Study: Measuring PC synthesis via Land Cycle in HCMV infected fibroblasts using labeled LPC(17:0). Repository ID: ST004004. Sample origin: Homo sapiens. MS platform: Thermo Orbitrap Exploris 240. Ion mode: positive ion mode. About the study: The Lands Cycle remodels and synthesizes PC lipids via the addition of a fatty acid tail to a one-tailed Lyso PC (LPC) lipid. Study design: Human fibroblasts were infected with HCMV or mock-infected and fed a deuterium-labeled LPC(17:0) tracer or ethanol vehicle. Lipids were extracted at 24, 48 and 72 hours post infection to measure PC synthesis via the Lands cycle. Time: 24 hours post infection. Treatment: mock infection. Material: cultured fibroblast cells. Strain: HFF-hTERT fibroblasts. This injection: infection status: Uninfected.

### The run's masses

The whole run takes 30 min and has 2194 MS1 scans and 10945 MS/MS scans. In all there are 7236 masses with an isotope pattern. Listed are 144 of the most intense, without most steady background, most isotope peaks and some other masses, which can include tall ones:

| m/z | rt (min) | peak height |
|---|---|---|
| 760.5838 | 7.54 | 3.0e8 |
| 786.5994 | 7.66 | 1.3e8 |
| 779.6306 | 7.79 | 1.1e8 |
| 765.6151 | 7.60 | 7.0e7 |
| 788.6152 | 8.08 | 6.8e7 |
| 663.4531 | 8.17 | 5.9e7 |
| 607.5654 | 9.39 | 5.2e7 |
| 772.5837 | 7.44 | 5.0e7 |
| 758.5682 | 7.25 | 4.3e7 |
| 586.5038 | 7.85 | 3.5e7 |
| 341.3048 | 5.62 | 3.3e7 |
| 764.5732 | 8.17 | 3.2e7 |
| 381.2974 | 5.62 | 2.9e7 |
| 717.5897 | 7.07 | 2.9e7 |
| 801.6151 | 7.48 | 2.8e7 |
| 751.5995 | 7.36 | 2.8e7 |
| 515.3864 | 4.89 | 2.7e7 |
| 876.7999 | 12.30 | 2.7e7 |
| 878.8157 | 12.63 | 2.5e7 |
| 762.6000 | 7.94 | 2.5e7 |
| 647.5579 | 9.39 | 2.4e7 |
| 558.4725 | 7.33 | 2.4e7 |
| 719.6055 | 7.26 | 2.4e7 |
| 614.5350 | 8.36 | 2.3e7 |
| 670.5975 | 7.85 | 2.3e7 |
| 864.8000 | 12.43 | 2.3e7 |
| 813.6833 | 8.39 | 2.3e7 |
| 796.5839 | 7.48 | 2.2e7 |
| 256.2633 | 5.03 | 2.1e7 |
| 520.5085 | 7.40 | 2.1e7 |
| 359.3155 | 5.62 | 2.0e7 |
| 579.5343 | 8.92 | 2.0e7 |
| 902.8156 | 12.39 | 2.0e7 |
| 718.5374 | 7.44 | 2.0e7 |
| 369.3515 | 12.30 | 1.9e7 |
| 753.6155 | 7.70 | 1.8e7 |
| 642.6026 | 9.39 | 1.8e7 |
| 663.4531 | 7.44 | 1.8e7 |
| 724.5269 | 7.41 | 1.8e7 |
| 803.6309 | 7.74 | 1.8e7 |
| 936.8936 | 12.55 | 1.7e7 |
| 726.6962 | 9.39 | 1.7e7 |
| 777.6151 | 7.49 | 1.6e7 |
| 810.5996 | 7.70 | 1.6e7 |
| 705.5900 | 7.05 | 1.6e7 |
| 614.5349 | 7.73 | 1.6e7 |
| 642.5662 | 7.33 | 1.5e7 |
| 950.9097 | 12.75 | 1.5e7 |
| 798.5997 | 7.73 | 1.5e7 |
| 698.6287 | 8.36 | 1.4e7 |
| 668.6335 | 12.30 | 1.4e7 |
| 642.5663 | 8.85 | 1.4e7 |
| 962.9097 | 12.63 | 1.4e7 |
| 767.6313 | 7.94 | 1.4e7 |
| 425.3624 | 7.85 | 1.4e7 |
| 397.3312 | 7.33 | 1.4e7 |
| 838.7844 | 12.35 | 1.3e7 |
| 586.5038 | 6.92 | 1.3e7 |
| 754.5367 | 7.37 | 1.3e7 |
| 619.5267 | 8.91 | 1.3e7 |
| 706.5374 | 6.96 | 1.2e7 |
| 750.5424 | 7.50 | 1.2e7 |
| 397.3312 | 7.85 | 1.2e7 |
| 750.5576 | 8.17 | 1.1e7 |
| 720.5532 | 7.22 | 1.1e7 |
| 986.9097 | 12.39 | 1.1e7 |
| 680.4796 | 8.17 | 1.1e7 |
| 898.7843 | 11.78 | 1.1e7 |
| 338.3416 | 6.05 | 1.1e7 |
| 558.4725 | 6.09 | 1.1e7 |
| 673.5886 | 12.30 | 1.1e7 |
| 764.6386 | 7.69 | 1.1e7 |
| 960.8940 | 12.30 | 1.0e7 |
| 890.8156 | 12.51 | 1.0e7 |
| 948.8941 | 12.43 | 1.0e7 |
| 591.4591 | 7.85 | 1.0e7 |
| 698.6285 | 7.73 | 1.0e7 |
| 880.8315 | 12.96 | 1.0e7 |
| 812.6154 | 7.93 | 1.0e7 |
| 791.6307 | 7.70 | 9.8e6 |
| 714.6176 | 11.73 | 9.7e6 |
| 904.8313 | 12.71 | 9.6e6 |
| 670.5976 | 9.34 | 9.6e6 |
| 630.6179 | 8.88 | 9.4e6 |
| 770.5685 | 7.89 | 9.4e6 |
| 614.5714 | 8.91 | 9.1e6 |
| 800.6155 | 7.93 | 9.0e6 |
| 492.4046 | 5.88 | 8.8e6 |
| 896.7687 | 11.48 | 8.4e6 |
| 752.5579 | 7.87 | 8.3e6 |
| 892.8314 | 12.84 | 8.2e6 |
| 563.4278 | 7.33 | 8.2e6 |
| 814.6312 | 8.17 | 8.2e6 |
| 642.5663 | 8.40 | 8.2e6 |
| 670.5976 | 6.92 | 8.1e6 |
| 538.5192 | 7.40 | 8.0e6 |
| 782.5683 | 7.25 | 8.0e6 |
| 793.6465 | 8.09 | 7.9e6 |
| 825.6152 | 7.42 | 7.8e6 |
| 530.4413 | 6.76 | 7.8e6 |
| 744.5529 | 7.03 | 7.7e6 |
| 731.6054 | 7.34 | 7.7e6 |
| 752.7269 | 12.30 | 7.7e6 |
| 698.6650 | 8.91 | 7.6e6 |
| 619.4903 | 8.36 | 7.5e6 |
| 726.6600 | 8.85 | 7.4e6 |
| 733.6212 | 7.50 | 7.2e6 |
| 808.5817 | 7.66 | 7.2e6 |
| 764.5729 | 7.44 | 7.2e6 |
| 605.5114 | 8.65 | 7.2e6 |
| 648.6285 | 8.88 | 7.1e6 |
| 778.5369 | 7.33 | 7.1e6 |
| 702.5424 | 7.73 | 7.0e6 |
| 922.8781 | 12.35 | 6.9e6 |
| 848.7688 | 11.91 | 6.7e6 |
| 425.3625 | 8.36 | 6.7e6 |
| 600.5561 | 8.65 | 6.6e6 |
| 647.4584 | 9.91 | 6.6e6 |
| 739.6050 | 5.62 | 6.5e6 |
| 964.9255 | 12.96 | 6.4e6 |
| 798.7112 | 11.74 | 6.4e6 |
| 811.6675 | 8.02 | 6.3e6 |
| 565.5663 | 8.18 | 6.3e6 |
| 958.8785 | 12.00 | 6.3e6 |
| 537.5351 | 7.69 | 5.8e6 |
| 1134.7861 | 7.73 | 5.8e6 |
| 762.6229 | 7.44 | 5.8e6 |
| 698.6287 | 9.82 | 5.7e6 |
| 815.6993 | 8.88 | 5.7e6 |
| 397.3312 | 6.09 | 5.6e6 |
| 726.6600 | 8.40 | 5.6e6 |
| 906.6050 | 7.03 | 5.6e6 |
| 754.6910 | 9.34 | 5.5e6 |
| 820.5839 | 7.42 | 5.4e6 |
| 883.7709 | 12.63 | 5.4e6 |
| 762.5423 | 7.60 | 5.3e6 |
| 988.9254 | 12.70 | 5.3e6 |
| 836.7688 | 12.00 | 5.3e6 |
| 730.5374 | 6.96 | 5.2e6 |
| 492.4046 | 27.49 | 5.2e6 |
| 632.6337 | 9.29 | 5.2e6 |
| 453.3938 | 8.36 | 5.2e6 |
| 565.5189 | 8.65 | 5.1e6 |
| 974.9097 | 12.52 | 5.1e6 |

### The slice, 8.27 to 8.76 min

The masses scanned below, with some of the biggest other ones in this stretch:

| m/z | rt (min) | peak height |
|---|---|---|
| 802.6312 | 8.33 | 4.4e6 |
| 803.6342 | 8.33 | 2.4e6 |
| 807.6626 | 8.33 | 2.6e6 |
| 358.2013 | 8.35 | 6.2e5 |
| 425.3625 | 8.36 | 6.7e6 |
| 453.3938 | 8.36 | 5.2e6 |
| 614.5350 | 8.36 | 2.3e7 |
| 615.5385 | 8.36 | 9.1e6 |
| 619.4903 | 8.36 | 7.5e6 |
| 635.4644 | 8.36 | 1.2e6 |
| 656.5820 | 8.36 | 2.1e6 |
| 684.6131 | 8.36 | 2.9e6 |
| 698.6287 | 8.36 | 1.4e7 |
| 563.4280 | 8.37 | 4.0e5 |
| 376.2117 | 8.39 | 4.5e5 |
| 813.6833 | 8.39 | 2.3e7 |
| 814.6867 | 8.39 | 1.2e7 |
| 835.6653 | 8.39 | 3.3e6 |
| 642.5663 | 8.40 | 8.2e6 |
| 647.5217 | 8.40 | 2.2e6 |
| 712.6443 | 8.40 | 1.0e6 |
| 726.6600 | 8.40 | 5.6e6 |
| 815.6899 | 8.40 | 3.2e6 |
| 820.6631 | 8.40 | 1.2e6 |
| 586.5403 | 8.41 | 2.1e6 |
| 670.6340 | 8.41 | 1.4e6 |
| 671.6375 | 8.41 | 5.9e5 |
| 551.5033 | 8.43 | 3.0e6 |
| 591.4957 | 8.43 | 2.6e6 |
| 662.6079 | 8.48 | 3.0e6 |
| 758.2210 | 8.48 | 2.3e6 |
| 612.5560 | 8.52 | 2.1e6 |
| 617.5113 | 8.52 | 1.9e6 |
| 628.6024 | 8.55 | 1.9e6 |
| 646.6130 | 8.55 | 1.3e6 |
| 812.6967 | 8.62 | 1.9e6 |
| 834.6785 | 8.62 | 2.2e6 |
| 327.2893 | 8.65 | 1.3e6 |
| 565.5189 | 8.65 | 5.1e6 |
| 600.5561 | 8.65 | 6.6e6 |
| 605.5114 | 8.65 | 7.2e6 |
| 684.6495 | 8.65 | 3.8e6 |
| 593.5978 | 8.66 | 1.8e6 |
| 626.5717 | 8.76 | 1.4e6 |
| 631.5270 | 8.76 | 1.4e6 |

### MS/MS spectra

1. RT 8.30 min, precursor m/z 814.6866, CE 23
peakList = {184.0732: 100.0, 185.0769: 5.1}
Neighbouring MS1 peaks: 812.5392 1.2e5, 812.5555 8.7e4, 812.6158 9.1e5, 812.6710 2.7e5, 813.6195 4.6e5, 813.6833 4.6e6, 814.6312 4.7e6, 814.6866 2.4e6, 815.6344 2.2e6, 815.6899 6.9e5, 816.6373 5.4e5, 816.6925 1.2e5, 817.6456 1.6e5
Likely the lipid SM 42:2;O2 (C47H93N2O6P, [M+H]+). What was isolated is the M+1 isotope of that ion. The spectrum may be mixed.

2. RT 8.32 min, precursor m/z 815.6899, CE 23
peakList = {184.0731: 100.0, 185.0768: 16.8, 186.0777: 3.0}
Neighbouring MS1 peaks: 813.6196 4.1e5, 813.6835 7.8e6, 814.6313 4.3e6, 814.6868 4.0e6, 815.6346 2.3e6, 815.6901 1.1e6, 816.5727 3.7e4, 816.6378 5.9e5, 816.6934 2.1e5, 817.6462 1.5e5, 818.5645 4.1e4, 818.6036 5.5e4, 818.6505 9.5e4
Likely the lipid SM 42:2;O2 (C47H93N2O6P, [M+H]+). What was isolated is the M+2 isotope of that ion. The spectrum may be mixed.

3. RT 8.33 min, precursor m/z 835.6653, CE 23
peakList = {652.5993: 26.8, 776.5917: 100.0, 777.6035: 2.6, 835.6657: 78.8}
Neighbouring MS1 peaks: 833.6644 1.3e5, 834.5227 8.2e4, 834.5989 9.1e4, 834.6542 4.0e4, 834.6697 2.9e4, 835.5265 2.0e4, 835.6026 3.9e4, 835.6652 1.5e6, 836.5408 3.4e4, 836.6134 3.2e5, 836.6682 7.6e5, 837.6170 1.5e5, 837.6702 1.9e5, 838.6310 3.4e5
[M+Na]+ of SM 42:2;O2, C47H93N2O6P.
Peak formulas, by exact mass:
652.5993 C42H79NNaO2+
776.5917 C44H84NNaO6P+
835.6657 precursor

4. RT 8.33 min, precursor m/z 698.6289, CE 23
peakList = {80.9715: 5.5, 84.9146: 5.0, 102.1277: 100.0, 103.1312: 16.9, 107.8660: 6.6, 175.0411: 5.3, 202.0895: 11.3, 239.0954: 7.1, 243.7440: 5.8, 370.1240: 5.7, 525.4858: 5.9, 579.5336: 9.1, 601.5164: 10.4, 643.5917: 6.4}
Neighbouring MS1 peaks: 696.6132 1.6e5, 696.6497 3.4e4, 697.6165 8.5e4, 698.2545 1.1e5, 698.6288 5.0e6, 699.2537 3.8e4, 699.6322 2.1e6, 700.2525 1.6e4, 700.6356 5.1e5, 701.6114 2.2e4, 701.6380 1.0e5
Ion formula probably C42H84NO6+.
Peak formulas, by exact mass:
102.1277 C6H16N+
579.5336 C37H71O4+

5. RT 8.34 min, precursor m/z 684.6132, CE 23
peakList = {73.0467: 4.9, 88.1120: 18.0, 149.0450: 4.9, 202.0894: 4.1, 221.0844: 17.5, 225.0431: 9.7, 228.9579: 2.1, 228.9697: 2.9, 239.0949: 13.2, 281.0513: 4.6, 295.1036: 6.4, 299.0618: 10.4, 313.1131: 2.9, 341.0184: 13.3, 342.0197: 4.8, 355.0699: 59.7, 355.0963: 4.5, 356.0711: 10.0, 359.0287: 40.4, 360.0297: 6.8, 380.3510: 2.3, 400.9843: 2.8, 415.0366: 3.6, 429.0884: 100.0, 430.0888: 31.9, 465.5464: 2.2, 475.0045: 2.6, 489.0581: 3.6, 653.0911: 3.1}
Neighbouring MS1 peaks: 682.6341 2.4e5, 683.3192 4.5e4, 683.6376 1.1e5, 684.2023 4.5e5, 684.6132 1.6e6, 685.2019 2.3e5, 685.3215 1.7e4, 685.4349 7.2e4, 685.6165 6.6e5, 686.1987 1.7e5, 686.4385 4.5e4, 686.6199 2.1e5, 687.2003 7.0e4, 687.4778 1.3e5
Likely siloxane background ion.

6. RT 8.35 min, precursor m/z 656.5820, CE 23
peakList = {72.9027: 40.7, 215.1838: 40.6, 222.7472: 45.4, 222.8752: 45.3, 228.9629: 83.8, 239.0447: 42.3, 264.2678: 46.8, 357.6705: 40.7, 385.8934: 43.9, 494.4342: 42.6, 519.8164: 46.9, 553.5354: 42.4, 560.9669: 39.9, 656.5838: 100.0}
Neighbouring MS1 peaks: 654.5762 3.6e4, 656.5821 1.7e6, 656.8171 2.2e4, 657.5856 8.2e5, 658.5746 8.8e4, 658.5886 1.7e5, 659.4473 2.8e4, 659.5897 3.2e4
Ion formula probably C39H78NO6+. A better scan would help confirm this. Some main peaks are unassigned, so the spectrum may be mixed.

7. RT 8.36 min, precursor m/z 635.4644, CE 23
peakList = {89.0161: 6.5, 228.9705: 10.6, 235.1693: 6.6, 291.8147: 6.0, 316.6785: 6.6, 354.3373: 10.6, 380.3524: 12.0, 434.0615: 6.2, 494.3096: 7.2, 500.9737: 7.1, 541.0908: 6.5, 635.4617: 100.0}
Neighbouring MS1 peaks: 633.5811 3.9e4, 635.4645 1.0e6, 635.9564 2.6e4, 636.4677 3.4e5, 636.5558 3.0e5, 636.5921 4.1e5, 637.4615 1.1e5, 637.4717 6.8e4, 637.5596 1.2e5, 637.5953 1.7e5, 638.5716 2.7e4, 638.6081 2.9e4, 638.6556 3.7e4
Composition C36H68KO6+; not identified further. Another ion of the same compound would help confirm this.

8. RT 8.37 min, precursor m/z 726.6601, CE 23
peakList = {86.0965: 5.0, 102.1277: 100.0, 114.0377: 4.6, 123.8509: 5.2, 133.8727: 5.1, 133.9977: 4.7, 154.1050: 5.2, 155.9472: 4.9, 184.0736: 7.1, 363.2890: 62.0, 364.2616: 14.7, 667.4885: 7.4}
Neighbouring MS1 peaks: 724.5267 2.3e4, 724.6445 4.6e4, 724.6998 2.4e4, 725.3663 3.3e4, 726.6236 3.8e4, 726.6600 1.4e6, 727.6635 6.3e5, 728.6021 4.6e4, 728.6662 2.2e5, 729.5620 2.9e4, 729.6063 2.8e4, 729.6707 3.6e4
Ion formula probably C44H88NO6+.
Peak formulas, by exact mass:
363.2890 C23H39O3+
364.2616 C22H36O4+•

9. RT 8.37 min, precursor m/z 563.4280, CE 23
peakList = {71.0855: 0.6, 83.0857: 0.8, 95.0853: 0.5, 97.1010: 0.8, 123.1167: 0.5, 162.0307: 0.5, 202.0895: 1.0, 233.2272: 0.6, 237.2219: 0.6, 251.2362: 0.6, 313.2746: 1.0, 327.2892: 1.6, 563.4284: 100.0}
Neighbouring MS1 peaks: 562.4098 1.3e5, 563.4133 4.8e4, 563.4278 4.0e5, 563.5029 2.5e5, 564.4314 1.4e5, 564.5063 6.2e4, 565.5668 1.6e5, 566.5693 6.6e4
Ion formula probably C32H60NaO6+.
Peak formulas, by exact mass:
71.0855 C5H11+
83.0857 C6H11+
95.0853 C7H11+
97.1010 C7H13+
123.1167 C9H15+
233.2272 C17H29+
237.2219 C16H29O+
251.2362 C17H31O+
327.2892 C20H39O3+
563.4284 precursor

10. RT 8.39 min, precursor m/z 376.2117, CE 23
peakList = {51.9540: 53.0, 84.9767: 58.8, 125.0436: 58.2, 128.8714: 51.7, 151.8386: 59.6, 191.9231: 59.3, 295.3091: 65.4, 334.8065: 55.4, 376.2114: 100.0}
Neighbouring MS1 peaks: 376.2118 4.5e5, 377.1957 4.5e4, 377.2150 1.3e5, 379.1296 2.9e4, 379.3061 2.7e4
Ion formula probably C21H30NO5+. A better scan would help confirm this. Some main peaks are unassigned, so the spectrum may be mixed.

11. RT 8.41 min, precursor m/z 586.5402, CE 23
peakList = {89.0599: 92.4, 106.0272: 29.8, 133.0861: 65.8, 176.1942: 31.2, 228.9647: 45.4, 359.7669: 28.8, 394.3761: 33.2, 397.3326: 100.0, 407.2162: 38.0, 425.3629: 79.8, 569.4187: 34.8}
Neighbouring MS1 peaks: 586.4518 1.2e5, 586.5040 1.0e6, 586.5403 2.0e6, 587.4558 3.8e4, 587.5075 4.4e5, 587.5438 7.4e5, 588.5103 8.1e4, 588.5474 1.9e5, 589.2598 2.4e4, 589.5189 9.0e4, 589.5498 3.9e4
Composition C35H72NO5+; not identified further. A better scan would help confirm this. Some main peaks are unassigned, so the spectrum may be mixed.

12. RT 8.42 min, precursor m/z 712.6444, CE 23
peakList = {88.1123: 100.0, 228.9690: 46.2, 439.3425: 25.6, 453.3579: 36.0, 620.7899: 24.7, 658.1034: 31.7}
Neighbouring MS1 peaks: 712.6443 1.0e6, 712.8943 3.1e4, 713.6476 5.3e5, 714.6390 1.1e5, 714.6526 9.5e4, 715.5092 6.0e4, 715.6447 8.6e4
Ion formula probably C43H86NO6+. Some main peaks are unassigned, so the spectrum may be mixed.

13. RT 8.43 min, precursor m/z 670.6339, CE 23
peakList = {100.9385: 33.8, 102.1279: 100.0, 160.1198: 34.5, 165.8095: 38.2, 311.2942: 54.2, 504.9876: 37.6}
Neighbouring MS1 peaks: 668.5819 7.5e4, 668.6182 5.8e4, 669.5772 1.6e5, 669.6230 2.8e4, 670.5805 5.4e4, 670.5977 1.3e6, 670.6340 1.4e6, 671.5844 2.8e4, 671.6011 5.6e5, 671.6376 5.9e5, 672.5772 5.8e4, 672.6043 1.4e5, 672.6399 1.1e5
Ion formula probably C41H84NO5+.
Peak formulas, by exact mass:
311.2942 C20H39O2+

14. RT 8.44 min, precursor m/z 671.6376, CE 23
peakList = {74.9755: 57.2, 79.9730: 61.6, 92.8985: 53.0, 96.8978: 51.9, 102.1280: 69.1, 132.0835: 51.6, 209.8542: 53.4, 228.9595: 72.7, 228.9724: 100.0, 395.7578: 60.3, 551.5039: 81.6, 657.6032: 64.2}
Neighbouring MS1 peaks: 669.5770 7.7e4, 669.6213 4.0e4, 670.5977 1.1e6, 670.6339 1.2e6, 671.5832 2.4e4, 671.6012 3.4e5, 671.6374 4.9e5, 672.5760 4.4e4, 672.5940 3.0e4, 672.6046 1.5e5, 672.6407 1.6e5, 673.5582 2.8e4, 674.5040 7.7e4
Ion formula probably C41H84NO5+. What was isolated is the M+1 isotope of that ion.

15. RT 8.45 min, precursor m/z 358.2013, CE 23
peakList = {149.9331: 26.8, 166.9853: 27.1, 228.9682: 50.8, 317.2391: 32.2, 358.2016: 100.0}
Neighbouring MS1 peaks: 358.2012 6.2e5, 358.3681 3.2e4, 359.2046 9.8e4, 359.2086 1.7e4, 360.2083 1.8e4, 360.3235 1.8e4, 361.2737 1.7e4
Ion formula probably C21H28NO4+. A better scan would help confirm this.

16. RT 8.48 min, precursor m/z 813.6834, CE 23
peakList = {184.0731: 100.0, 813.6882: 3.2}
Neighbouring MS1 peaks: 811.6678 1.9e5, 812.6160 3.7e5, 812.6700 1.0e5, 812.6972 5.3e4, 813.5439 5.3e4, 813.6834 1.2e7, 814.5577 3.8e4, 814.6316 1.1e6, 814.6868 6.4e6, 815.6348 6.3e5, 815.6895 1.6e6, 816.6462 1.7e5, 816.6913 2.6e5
Comes out with scan 3, and together they fit one molecule, C47H93N2O6P, as [M+Na]+ there and [M+H]+ here. Likely the lipid SM 42:2;O2 (C47H93N2O6P, [M+H]+). Another ion of the same compound would help confirm this.
Peak formulas, by exact mass:
184.0731 C5H15NO4P+
813.6882 precursor

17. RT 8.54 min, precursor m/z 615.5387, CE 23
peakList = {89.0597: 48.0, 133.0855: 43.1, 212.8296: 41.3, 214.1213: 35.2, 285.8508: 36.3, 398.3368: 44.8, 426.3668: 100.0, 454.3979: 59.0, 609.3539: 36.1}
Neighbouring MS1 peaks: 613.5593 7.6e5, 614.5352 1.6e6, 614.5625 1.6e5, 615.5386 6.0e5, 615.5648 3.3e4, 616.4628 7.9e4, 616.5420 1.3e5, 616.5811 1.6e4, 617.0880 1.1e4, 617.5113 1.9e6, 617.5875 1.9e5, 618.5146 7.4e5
Composition C36H72NO6+; not identified further. What was isolated is the M+1 isotope of that ion.

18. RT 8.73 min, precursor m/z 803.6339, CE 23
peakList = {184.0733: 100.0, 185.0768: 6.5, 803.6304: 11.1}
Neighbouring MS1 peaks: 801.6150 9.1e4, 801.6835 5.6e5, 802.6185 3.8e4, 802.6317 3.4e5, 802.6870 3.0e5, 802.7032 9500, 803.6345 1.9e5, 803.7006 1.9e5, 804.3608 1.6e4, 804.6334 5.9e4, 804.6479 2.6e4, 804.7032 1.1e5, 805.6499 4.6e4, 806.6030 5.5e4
Composition C45H89NO8P+; not identified further. What was isolated is the M+1 isotope of that ion.

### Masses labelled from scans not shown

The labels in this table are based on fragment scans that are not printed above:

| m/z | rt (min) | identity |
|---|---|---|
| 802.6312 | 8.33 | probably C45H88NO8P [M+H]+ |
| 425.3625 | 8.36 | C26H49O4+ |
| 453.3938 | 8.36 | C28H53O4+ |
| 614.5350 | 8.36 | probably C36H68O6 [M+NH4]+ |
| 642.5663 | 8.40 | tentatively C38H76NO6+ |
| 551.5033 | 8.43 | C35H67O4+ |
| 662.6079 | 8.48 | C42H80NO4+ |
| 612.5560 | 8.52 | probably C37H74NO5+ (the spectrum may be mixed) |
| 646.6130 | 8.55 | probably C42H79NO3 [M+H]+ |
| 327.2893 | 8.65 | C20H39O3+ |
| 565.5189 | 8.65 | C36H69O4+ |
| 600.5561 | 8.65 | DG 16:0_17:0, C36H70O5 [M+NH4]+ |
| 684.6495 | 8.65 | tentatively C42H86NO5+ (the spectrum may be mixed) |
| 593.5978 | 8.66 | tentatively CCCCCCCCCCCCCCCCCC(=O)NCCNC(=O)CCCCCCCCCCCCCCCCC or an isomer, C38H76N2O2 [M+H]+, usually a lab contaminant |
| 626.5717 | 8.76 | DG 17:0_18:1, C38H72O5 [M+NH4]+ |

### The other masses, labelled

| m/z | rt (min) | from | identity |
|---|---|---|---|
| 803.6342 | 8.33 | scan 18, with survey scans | probably an isotope peak of 802.6312 |
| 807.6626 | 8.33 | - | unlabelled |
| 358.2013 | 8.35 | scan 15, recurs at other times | tentatively C21H28NO4+ (perhaps background, or a peak's tail) |
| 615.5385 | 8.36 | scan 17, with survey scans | probably an isotope peak of 614.5350 |
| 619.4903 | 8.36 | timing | probably [M+Na]+ of the molecule that gives 614.5350 (C36H68O6) |
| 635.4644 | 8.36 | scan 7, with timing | probably [M+K]+ of the molecule that gives 614.5350 (C36H68O6) |
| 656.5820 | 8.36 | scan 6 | tentatively C39H78NO6+ (the spectrum may be mixed) |
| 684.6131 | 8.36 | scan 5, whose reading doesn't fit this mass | unlabelled |
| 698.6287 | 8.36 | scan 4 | tentatively C42H84NO6+ |
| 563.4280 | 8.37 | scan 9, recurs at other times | tentatively C32H60NaO6+ (perhaps background, or a peak's tail) |
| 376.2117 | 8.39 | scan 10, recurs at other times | tentatively C21H30NO5+ (the spectrum may be mixed) (perhaps background, or a peak's tail) |
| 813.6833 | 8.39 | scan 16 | likely SM 42:2;O2, C47H93N2O6P [M+H]+ |
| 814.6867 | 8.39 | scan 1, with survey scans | probably an isotope peak of 813.6833 |
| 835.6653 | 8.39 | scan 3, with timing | probably [M+Na]+ of the molecule that gives 813.6833 (likely SM 42:2;O2) |
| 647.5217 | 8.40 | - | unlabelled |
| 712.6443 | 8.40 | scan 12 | tentatively C43H86NO6+ (the spectrum may be mixed) |
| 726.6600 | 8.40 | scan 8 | tentatively C44H88NO6+ |
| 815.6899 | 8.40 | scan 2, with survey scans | probably an isotope peak of 813.6833 |
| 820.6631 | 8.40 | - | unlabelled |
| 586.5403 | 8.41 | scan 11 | probably C35H72NO5+ (the spectrum may be mixed) |
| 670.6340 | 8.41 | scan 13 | tentatively C41H84NO5+ |
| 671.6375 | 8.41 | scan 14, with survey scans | probably an isotope peak of 670.6340 |
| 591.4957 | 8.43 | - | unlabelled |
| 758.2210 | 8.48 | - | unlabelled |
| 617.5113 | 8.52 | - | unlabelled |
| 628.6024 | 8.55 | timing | probably [M+H-H2O]+ of the molecule that gives 646.6130 (C42H79NO3) |
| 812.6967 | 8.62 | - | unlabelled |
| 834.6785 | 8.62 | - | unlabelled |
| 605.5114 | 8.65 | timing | probably [M+Na]+ of the molecule that gives 600.5561 (DG 16:0_17:0) |
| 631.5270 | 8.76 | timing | probably [M+Na]+ of the molecule that gives 626.5717 (DG 17:0_18:1) |

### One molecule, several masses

- At 8.36 min, 3 masses probably come from one molecule, C36H68O6: 614.5350 [M+NH4]+, 619.4903 [M+Na]+ and 635.4644 [M+K]+.
- At 8.39 min, 2 masses probably come from one molecule, likely SM 42:2;O2 (C47H93N2O6P): 813.6833 [M+H]+ and 835.6653 [M+Na]+.
- At 8.55 min, 2 masses probably come from one molecule, C42H79NO3: 646.6130 [M+H]+ and 628.6024 [M+H-H2O]+.
- At 8.65 min, 2 masses probably come from one molecule, DG 16:0_17:0 (C36H70O5): 600.5561 [M+NH4]+ and 605.5114 [M+Na]+.
- At 8.76 min, 2 masses probably come from one molecule, DG 17:0_18:1 (C38H72O5): 626.5717 [M+NH4]+ and 631.5270 [M+Na]+.